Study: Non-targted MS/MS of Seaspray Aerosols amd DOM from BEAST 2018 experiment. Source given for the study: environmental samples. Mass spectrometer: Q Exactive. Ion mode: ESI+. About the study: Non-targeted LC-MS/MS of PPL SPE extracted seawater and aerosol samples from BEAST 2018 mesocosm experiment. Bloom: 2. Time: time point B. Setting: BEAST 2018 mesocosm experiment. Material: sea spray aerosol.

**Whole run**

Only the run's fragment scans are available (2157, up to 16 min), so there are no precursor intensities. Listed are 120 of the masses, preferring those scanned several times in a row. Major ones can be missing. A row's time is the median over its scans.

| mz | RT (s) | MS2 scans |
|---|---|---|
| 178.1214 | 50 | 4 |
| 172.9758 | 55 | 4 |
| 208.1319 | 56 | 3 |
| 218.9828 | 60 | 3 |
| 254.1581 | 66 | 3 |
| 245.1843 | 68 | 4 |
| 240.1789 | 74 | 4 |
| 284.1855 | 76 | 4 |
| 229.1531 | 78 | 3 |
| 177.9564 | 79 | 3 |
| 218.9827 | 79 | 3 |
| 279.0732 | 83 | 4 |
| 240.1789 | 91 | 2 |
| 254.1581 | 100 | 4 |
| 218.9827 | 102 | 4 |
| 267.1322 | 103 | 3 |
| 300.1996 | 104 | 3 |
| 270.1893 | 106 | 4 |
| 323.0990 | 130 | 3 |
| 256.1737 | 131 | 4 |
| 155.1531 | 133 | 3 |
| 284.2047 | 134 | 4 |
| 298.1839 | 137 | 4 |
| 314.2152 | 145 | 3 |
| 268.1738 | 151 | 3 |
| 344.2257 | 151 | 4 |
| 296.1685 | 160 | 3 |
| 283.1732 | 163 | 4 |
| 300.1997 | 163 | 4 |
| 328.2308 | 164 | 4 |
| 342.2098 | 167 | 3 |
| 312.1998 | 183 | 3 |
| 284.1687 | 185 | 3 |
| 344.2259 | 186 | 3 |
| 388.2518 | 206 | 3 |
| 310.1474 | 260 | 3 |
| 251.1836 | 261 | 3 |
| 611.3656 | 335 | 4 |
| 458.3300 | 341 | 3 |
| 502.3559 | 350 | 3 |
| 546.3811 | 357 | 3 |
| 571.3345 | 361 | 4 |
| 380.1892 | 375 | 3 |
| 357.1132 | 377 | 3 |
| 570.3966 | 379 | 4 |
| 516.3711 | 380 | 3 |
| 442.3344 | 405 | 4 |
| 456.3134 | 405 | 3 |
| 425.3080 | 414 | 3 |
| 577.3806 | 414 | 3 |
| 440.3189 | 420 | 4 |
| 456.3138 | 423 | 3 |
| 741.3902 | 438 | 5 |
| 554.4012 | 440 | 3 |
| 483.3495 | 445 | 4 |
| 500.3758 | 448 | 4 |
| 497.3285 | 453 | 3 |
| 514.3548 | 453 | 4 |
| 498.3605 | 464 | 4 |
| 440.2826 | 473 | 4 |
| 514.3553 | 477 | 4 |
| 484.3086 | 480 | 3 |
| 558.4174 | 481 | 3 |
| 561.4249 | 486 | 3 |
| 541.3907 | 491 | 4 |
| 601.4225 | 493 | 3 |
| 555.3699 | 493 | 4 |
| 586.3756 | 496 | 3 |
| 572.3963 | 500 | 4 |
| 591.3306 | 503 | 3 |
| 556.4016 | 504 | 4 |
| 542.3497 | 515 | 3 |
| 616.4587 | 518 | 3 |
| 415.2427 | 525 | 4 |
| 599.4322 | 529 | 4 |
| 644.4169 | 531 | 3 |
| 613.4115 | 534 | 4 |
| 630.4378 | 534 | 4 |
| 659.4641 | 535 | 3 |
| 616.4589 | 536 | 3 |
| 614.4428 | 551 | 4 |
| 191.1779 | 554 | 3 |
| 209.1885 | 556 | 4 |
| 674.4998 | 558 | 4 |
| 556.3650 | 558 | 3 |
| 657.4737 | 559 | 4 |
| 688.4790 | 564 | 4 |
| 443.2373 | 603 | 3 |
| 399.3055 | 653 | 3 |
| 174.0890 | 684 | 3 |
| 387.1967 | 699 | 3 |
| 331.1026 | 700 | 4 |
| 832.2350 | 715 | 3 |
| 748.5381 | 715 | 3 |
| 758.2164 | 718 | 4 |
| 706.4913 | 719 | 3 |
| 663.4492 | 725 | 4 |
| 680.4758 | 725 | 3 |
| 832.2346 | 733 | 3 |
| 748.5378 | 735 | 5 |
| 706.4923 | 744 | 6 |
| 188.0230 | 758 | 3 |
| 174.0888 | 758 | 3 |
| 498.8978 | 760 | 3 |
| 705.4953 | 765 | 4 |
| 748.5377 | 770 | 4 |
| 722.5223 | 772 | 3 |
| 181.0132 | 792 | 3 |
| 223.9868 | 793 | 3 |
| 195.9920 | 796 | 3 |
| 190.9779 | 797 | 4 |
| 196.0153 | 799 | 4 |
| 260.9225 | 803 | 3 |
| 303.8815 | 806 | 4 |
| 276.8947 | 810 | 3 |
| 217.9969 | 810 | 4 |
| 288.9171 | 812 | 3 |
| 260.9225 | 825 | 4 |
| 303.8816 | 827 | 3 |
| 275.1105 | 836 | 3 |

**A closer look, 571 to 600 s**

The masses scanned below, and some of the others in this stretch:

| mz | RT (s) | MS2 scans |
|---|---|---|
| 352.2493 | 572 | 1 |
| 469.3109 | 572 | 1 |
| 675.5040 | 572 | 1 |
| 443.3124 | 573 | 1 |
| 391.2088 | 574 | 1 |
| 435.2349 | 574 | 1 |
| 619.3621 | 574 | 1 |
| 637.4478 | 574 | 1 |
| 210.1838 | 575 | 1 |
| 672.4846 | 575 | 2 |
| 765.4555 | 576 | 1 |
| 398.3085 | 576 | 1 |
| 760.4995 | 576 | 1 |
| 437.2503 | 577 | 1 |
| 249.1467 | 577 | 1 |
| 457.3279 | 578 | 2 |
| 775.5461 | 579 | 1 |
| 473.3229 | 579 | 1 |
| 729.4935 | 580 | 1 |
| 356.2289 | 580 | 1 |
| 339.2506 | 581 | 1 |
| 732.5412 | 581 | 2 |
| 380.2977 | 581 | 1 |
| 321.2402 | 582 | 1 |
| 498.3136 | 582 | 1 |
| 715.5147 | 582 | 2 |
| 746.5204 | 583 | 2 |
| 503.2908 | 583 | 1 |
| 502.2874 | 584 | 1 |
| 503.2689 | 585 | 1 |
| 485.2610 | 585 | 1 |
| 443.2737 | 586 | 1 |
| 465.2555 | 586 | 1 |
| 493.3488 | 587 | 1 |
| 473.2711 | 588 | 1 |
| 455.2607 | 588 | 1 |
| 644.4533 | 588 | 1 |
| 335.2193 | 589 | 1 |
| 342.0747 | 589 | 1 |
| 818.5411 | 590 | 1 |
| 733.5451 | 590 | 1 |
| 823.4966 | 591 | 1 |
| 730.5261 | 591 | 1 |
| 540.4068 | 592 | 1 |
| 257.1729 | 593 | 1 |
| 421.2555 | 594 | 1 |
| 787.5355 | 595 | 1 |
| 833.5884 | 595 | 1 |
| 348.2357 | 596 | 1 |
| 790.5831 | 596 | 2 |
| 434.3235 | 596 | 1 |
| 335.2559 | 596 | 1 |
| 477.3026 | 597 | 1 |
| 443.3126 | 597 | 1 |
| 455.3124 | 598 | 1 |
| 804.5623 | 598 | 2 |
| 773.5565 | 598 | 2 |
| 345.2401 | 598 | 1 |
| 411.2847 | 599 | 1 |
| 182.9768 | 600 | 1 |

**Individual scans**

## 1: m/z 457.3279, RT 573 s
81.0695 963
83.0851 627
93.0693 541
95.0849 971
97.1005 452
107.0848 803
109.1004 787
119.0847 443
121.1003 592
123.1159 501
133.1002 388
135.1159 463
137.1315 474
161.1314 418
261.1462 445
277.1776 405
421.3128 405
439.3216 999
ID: Ion formula C29H45O4+; adduct and structure open. (p = 1.00).
Annotated peaks:
  277.1776: C17H25O3+
  261.1462: C16H21O3+
  161.1314: C12H17+
  137.1315: C10H17+
  135.1159: C10H15+
  133.1002: C10H13+
  123.1159: C9H15+
  121.1003: C9H13+
  119.0847: C9H11+
  109.1004: C8H13+
  107.0848: C8H11+
  97.1005: C7H13+
  95.0849: C7H11+
  93.0693: C7H9+
  83.0851: C6H11+
  81.0695: C6H9+

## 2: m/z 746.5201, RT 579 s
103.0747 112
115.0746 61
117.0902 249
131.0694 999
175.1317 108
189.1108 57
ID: C36H76NO14+; most likely C36H72O14 as [M+NH4]+. No structure assigned. (p = 0.74).
Annotated peaks:
  189.1108: C9H17O4+
  175.1317: C9H19O3+
  131.0694: C6H11O3+
  117.0902: C6H13O2+
  115.0746: C6H11O2+
  103.0747: C5H11O2+
Chance of each structure for C36H72O14 [M+NH4]+:
  CC(O)COC(C)COC(C)COC(C)COC(C)COC(C)COC(C)COC(C)COC(C)COC(C)COC(C)COC(C)C(=O)O (in silico) (10%)
  CC(O)COC(C)COC(C)COC(C)COC(C)COC(C)COC(C)COC(C)COC(C)COC(C)COC(C)COCCC(=O)O (5%)
  other (85%)

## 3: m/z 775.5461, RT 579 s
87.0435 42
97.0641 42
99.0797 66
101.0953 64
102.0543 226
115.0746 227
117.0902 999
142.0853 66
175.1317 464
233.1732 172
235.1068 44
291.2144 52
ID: By mass alone: 142.0853 C7H12NO2+, 117.0902 C6H13O2+, 115.0746 C6H11O2+, 102.0543 C4H8NO2+, 101.0953 C6H13O+, 99.0797 C6H11O+.

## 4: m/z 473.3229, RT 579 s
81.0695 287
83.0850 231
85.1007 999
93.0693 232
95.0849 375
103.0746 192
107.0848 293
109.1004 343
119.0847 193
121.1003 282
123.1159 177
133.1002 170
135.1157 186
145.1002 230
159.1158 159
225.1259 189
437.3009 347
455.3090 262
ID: Ion formula C29H45O5+; adduct and structure open. (p = 0.98).
Annotated peaks:
  437.3009: C29H41O3+ loss of 2 H2O
  225.1259: C16H17O+
  159.1158: C12H15+
  145.1002: C11H13+
  135.1157: C10H15+
  133.1002: C10H13+
  123.1159: C9H15+
  121.1003: C9H13+
  119.0847: C9H11+
  109.1004: C8H13+
  107.0848: C8H11+
  103.0746: C5H11O2+
  95.0849: C7H11+
  93.0693: C7H9+
  85.1007: C6H13+
  83.0850: C6H11+
  81.0695: C6H9+

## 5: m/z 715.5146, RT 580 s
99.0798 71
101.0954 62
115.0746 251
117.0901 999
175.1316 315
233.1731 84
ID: [M+H]+ of C36H74O13; best candidate, uncertain: PPG (12), CC(O)COC(C)COC(C)COC(C)COC(C)COC(C)COC(C)COC(C)COC(C)COC(C)COC(C)COC(C)CO. (p = 0.69).
Annotated peaks:
  233.1731: C12H25O4+
  175.1316: C9H19O3+
  117.0901: C6H13O2+
  115.0746: C6H11O2+
  101.0954: C6H13O+
  99.0798: C6H11O+
Chance of each structure for C36H74O13 [M+H]+:
  PPG (12), CC(O)COC(C)COC(C)COC(C)COC(C)COC(C)COC(C)COC(C)COC(C)COC(C)COC(C)COC(C)CO (69%)
  other (31%)

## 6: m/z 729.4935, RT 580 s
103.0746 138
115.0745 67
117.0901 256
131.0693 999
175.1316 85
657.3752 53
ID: Elutes with scan 2, and the two masses fit one molecule, C36H72O14, as [M+NH4]+ there and [M+H]+ here. So this ion is probably C36H73O14+.
Annotated peaks:
  175.1316: C9H19O3+
  131.0693: C6H11O3+
  117.0901: C6H13O2+
  115.0745: C6H11O2+
  103.0746: C5H11O2+
Chance of each structure for C36H72O14 [M+H]+:
  CC(O)COC(C)COC(C)COC(C)COC(C)COC(C)COC(C)COC(C)COC(C)COC(C)COC(C)COCCC(=O)O (8%)
  CC(O)COC(C)COC(C)COC(C)COC(C)COC(C)COC(C)COC(C)COC(C)COC(C)COC(C)COC(C)C(=O)O (in silico) (6%)
  other (86%)

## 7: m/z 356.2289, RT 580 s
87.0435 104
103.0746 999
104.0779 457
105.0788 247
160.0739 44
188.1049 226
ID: By mass alone: 103.0746 C5H11O2+, 87.0435 C4H7O2+.

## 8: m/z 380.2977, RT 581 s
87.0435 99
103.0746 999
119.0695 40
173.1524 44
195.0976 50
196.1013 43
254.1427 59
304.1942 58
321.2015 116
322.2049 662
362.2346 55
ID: Best ion formula, uncertain: C19H42NO6+. This ion alone may not settle the call. (p = 0.50).
Annotated peaks:
  173.1524: C10H21O2+
  119.0695: C5H11O3+
  103.0746: C5H11O2+
  87.0435: C4H7O2+

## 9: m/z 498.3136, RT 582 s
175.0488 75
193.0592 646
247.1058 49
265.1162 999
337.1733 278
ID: Best ion formula, uncertain: C25H44N3O7+. (p = 0.53).
Annotated peaks:
  337.1733: C17H25N2O5+
  265.1162: C13H17N2O4+
  247.1058: C13H15N2O3+
  193.0592: C9H9N2O3+
  175.0488: C9H7N2O2+

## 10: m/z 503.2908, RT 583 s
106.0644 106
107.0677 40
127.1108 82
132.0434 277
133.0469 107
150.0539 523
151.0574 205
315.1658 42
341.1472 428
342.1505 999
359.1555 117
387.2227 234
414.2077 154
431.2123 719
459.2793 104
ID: By mass alone: 127.1108 C8H15O+, 106.0644 C7H8N+.

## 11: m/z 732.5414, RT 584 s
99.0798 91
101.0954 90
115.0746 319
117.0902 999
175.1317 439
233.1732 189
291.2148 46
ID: Comes out with scan 5, and the two masses fit one molecule, C36H74O13, as [M+H]+ there and [M+NH4]+ here. Likely PPG (12), CC(O)COC(C)COC(C)COC(C)COC(C)COC(C)COC(C)COC(C)COC(C)COC(C)COC(C)COC(C)CO (C36H74O13, [M+NH4]+). (p = 0.89).
Annotated peaks:
  291.2148: C15H31O5+
  233.1732: C12H25O4+
  175.1317: C9H19O3+
  117.0902: C6H13O2+
  115.0746: C6H11O2+
  101.0954: C6H13O+
  99.0798: C6H11O+
Chance of each structure for C36H74O13 [M+NH4]+:
  PPG (12), CC(O)COC(C)COC(C)COC(C)COC(C)COC(C)COC(C)COC(C)COC(C)COC(C)COC(C)COC(C)CO (89%)
  other (11%)

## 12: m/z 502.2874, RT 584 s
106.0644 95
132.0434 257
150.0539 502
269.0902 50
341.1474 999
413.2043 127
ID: Best ion formula, uncertain: C27H40N3O6+. (p = 0.61).
Annotated peaks:
  413.2043: C23H29N2O5+ loss of C4H11NO
  341.1474: C19H21N2O4+
  269.0902: C15H13N2O3+
  150.0539: C8H8NO2+
  132.0434: C8H6NO+
  106.0644: C7H8N+

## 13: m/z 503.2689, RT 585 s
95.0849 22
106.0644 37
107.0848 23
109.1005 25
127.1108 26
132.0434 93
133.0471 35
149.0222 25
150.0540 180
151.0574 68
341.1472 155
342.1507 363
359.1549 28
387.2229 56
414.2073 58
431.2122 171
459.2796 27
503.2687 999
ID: By mass alone: 127.1108 C8H15O+, 109.1005 C8H13+, 107.0848 C8H11+, 106.0644 C7H8N+, 95.0849 C7H11+.

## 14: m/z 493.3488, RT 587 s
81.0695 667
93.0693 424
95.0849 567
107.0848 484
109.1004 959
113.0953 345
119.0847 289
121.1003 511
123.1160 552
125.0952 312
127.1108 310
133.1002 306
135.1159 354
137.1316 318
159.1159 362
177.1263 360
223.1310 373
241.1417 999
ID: Ion formula C29H49O6+; adduct and structure open. (p = 1.00).
Annotated peaks:
  241.1417: C13H21O4+
  223.1310: C13H19O3+
  177.1263: C12H17O+
  159.1159: C12H15+
  137.1316: C10H17+
  135.1159: C10H15+
  133.1002: C10H13+
  127.1108: C8H15O+
  125.0952: C8H13O+
  123.1160: C9H15+
  121.1003: C9H13+
  119.0847: C9H11+
  113.0953: C7H13O+
  109.1004: C8H13+
  107.0848: C8H11+
  95.0849: C7H11+
  93.0693: C7H9+
  81.0695: C6H9+

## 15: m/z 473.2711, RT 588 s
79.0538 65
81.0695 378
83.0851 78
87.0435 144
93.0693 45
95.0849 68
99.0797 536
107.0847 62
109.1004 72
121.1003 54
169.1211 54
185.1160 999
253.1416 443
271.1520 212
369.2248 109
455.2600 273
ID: Ion formula C24H41O9+; adduct and structure open. (p = 0.94).
Annotated peaks:
  455.2600: C24H39O8+ loss of H2O
  369.2248: C20H33O6+
  271.1520: C14H23O5+
  253.1416: C14H21O4+
  185.1160: C10H17O3+
  169.1211: C10H17O2+
  121.1003: C9H13+
  109.1004: C8H13+
  107.0847: C8H11+
  99.0797: C6H11O+
  95.0849: C7H11+
  93.0693: C7H9+
  87.0435: C4H7O2+
  83.0851: C6H11+
  81.0695: C6H9+
  79.0538: C6H7+

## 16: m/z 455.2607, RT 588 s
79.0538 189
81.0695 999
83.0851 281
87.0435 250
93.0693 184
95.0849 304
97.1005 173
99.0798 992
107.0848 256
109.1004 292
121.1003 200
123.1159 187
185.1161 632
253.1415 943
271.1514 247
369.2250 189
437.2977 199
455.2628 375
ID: Ion formula C24H39O8+; adduct and structure open. This ion alone may not settle the call. (p = 0.90).
Annotated peaks:
  455.2628: C24H39O8+ precursor
  369.2250: C20H33O6+ loss of C4H6O2
  271.1514: C14H23O5+
  253.1415: C14H21O4+
  185.1161: C10H17O3+
  123.1159: C9H15+
  121.1003: C9H13+
  109.1004: C8H13+
  107.0848: C8H11+
  99.0798: C6H11O+
  97.1005: C7H13+
  95.0849: C7H11+
  93.0693: C7H9+
  87.0435: C4H7O2+
  83.0851: C6H11+
  81.0695: C6H9+
  79.0538: C6H7+

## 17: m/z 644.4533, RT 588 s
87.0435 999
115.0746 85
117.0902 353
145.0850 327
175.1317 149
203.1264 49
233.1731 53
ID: C31H66NO12+; most likely C31H62O12 as [M+NH4]+. No structure assigned. (p = 0.88).
Annotated peaks:
  233.1731: C12H25O4+
  203.1264: C10H19O4+
  175.1317: C9H19O3+
  145.0850: C7H13O3+
  117.0902: C6H13O2+
  115.0746: C6H11O2+
  87.0435: C4H7O2+

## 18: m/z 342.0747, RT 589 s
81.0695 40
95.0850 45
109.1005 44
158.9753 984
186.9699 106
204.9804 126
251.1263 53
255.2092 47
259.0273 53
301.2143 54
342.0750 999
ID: Likely Propiconazole, CCCC1COC(Cn2cncn2)(c2ccc(Cl)cc2Cl)O1 (C15H17Cl2N3O2, [M+H]+). (p = 0.89).
Annotated peaks:
  342.0750: C15H18Cl2N3O2+ precursor
  259.0273: C12H13Cl2O2+ loss of C3H5N3
  204.9804: C8H7Cl2O2+
  186.9699: C8H5Cl2O+
  158.9753: C7H5Cl2+
  109.1005: C8H13+
  95.0850: C7H11+
  81.0695: C6H9+
Chance of each structure for C15H17Cl2N3O2 [M+H]+:
  Propiconazole, CCCC1COC(Cn2cncn2)(c2ccc(Cl)cc2Cl)O1 (89%)
  other (11%)

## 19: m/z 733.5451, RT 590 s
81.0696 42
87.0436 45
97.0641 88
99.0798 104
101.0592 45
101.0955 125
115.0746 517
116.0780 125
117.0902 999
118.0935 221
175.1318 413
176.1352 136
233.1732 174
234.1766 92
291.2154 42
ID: By mass alone: 117.0902 C6H13O2+, 115.0746 C6H11O2+, 101.0955 C6H13O+, 99.0798 C6H11O+, 97.0641 C6H9O+.

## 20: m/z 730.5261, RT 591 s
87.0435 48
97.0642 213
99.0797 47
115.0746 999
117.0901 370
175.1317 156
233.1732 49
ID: C36H76NO13+; most likely C36H72O13 as [M+NH4]+. No structure assigned. (p = 0.77).
Annotated peaks:
  233.1732: C12H25O4+
  175.1317: C9H19O3+
  117.0901: C6H13O2+
  115.0746: C6H11O2+
  99.0797: C6H11O+
  97.0642: C6H9O+
  87.0435: C4H7O2+
Chance of each structure for C36H72O13 [M+NH4]+:
  CC(O)COC(C)COC(C)COC(C)COC(C)COC(C)COC(C)COC(C)COC(C)COC(C)COC(C)COCC1CO1 (in silico) (11%)
  other (89%)

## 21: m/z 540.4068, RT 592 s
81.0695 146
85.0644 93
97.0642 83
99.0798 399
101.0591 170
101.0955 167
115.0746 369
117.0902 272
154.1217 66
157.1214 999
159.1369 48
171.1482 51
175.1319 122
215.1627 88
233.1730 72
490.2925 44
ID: C27H58NO9+; most likely C27H54O9 as [M+NH4]+. No structure assigned. (p = 0.94).
Annotated peaks:
  233.1730: C12H25O4+
  215.1627: C12H23O3+
  175.1319: C9H19O3+
  159.1369: C9H19O2+
  157.1214: C9H17O2+
  154.1217: C9H16NO+
  117.0902: C6H13O2+
  115.0746: C6H11O2+
  101.0955: C6H13O+
  101.0591: C5H9O2+
  99.0798: C6H11O+
  97.0642: C6H9O+
  85.0644: C5H9O+
  81.0695: C6H9+
Chance of each structure for C27H54O9 [M+NH4]+:
  C=CCOCC(C)OCC(C)OCC(C)OCC(C)OCC(C)OCC(C)OCC(C)OCC(C)O (in silico) (20%)
  other (80%)

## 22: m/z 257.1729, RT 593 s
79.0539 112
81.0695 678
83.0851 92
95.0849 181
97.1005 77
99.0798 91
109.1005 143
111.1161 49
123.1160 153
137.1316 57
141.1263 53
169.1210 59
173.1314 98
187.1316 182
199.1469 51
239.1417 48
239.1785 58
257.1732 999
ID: Ion formula C14H25O4+; adduct and structure open. (p = 0.99).
Annotated peaks:
  257.1732: C14H25O4+ precursor
  187.1316: C10H19O3+ loss of C4H6O
  173.1314: C13H17+
  169.1210: C10H17O2+ loss of C4H8O2
  141.1263: C9H17O+
  137.1316: C10H17+
  123.1160: C9H15+
  111.1161: C8H15+
  109.1005: C8H13+
  99.0798: C6H11O+
  97.1005: C7H13+
  95.0849: C7H11+
  83.0851: C6H11+
  81.0695: C6H9+
  79.0539: C6H7+

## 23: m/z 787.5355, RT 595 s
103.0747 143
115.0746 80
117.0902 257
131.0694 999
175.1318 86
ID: Best ion formula, uncertain: C39H79O15+. This ion alone may not settle the call. (p = 0.76).
Annotated peaks:
  175.1318: C9H19O3+
  131.0694: C6H11O3+
  117.0902: C6H13O2+
  115.0746: C6H11O2+
  103.0747: C5H11O2+

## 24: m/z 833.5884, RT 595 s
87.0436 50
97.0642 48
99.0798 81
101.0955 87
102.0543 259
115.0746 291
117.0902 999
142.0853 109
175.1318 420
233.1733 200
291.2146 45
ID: By mass alone: 142.0853 C7H12NO2+, 117.0902 C6H13O2+, 115.0746 C6H11O2+, 102.0543 C4H8NO2+, 101.0955 C6H13O+, 99.0798 C6H11O+.

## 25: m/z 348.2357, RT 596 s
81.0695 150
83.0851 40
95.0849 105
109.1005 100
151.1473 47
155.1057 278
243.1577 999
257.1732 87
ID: Ion formula C17H34NO6+; adduct and structure open. (p = 0.98).
Annotated peaks:
  257.1732: C14H25O4+ loss of C3H9NO2
  243.1577: C13H23O4+
  155.1057: C9H15O2+
  151.1473: C11H19+
  109.1005: C8H13+
  95.0849: C7H11+
  83.0851: C6H11+
  81.0695: C6H9+

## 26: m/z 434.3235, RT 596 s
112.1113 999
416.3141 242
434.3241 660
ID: Ion formula C26H44NO4+; adduct and structure open. (p = 1.00).
Annotated peaks:
  434.3241: C26H44NO4+ precursor
  416.3141: C26H42NO3+ loss of H2O
  112.1113: C7H14N+

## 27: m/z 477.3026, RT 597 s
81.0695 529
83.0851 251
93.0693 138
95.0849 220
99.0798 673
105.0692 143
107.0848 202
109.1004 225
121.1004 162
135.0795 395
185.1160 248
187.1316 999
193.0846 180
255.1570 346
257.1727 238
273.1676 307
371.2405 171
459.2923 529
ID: C24H45O9+ fits the precursor's mass; [M+H]+ of C24H44O9. Structure not assigned.
Annotated peaks:
  459.2923: C24H43O8+ loss of H2O
  371.2405: C20H35O6+
  273.1676: C14H25O5+
  257.1727: C14H25O4+
  255.1570: C14H23O4+
  193.0846: C11H13O3+
  187.1316: C10H19O3+
  185.1160: C10H17O3+
  135.0795: C9H11O+
  121.1004: C9H13+
  109.1004: C8H13+
  107.0848: C8H11+
  105.0692: C8H9+
  99.0798: C6H11O+
  95.0849: C7H11+
  93.0693: C7H9+
  83.0851: C6H11+
  81.0695: C6H9+

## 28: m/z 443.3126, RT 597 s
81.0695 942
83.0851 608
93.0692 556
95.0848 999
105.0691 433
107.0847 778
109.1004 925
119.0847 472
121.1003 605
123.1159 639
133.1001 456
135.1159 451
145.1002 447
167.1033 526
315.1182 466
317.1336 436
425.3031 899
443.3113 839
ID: Ion formula C28H43O4+; adduct and structure open. (p = 1.00).
Annotated peaks:
  443.3113: C28H43O4+ precursor
  425.3031: C28H41O3+ loss of H2O
  145.1002: C11H13+
  135.1159: C10H15+
  133.1001: C10H13+
  123.1159: C9H15+
  121.1003: C9H13+
  119.0847: C9H11+
  109.1004: C8H13+
  107.0847: C8H11+
  105.0691: C8H9+
  95.0848: C7H11+
  93.0692: C7H9+
  83.0851: C6H11+
  81.0695: C6H9+

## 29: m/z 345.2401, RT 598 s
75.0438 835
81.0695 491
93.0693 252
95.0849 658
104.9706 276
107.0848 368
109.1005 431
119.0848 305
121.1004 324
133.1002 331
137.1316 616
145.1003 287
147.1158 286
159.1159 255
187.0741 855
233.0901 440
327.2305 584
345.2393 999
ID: Ion formula C22H33O3+; adduct and structure open. (p = 0.99).
Annotated peaks:
  345.2393: C22H33O3+ precursor
  327.2305: C22H31O2+ loss of H2O
  187.0741: C12H11O2+
  159.1159: C12H15+
  147.1158: C11H15+
  145.1003: C11H13+
  137.1316: C10H17+
  133.1002: C10H13+
  121.1004: C9H13+
  119.0848: C9H11+
  109.1005: C8H13+
  107.0848: C8H11+
  95.0849: C7H11+
  93.0693: C7H9+
  81.0695: C6H9+
  75.0438: C3H7O2+

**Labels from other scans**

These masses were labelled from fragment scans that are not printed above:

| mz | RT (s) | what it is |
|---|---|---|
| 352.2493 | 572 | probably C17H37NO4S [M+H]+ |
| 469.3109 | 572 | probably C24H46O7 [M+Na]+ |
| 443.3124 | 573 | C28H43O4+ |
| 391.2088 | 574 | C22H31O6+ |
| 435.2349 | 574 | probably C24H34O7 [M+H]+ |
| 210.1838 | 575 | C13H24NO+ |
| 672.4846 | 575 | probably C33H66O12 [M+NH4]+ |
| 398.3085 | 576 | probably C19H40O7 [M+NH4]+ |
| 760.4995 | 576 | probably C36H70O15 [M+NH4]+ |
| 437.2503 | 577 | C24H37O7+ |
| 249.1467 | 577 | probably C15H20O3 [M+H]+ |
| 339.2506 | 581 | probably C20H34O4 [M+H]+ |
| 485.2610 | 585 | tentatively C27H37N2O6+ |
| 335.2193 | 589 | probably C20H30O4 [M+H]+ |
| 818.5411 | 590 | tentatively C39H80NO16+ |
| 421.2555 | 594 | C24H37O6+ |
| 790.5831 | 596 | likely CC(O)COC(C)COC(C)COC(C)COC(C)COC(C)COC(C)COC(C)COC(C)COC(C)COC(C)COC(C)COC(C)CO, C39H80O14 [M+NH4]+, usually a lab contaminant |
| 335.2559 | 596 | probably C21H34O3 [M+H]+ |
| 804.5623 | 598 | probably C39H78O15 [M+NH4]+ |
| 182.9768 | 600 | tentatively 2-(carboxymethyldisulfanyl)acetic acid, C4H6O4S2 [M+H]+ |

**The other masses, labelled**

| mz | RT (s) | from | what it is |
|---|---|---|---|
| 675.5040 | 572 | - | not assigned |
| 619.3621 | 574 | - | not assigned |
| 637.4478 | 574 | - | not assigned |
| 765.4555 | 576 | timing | probably [M+Na]+ of the molecule that gives 760.4995 (C36H70O15) |
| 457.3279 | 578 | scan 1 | C29H45O4+ |
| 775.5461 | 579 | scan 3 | not assigned |
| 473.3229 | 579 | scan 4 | C29H45O5+ |
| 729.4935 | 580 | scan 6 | probably C36H72O14 [M+H]+ |
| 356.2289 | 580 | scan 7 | not assigned |
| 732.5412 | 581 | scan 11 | likely PPG (12), C36H74O13 [M+NH4]+, usually a lab contaminant |
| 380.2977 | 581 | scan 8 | tentatively C19H42NO6+ |
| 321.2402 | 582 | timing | probably [M+H-H2O]+ of the molecule that gives 339.2506 (C20H34O4) |
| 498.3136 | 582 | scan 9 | tentatively C25H44N3O7+ |
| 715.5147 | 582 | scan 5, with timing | probably [M+H]+ of the molecule that gives 732.5412 (likely PPG (12)), usually a lab contaminant |
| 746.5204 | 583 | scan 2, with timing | probably [M+NH4]+ of the molecule that gives 729.4935 (C36H72O14) |
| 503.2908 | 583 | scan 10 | not assigned |
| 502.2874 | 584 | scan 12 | tentatively C27H40N3O6+ |
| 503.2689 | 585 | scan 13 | not assigned |
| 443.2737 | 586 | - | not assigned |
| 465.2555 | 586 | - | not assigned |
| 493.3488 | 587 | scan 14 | C29H49O6+ |
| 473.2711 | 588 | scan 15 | C24H41O9+ |
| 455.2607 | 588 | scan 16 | probably C24H39O8+ |
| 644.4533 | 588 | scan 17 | probably C31H62O12 [M+NH4]+ |
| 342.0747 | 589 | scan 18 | likely Propiconazole, C15H17Cl2N3O2 [M+H]+ |
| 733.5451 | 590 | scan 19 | not assigned |
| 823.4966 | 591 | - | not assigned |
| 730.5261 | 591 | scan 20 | probably C36H72O13 [M+NH4]+ |
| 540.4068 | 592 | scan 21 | probably C27H54O9 [M+NH4]+ |
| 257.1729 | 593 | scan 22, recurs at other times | C14H25O4+ (perhaps background, or a peak's tail) |
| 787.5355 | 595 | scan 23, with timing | probably [M+H]+ of the molecule that gives 804.5623 (C39H78O15) |
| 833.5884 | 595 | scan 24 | not assigned |
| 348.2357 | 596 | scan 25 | C17H34NO6+ |
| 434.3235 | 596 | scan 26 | C26H44NO4+ |
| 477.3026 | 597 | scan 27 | probably C24H44O9 [M+H]+ |
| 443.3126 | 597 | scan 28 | C28H43O4+ |
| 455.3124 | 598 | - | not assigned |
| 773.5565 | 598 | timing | probably [M+H]+ of the molecule that gives 790.5831 (C39H80O14), usually a lab contaminant |
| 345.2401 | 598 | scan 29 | C22H33O3+ |
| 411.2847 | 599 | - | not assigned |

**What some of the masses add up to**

- At 576 s, 2 masses probably come from one molecule, C36H70O15: 760.4995 [M+NH4]+ and 765.4555 [M+Na]+.
- At 580 s, 2 masses probably come from one molecule, C36H72O14: 729.4935 [M+H]+ and 746.5204 [M+NH4]+.
- At 581 s, 2 masses probably come from one molecule, C20H34O4: 339.2506 [M+H]+ and 321.2402 [M+H-H2O]+.
- At 581 s, 2 masses probably come from one molecule, likely PPG (12) (C36H74O13), usually a lab contaminant: 732.5412 [M+NH4]+ and 715.5147 [M+H]+.
- At 596 s, 2 masses probably come from one molecule, likely CC(O)COC(C)COC(C)COC(C)COC(C)COC(C)COC(C)COC(C)COC(C)COC(C)COC(C)COC(C)COC(C)CO (C39H80O14), usually a lab contaminant: 790.5831 [M+NH4]+ and 773.5565 [M+H]+.
- At 598 s, 2 masses probably come from one molecule, C39H78O15: 804.5623 [M+NH4]+ and 787.5355 [M+H]+.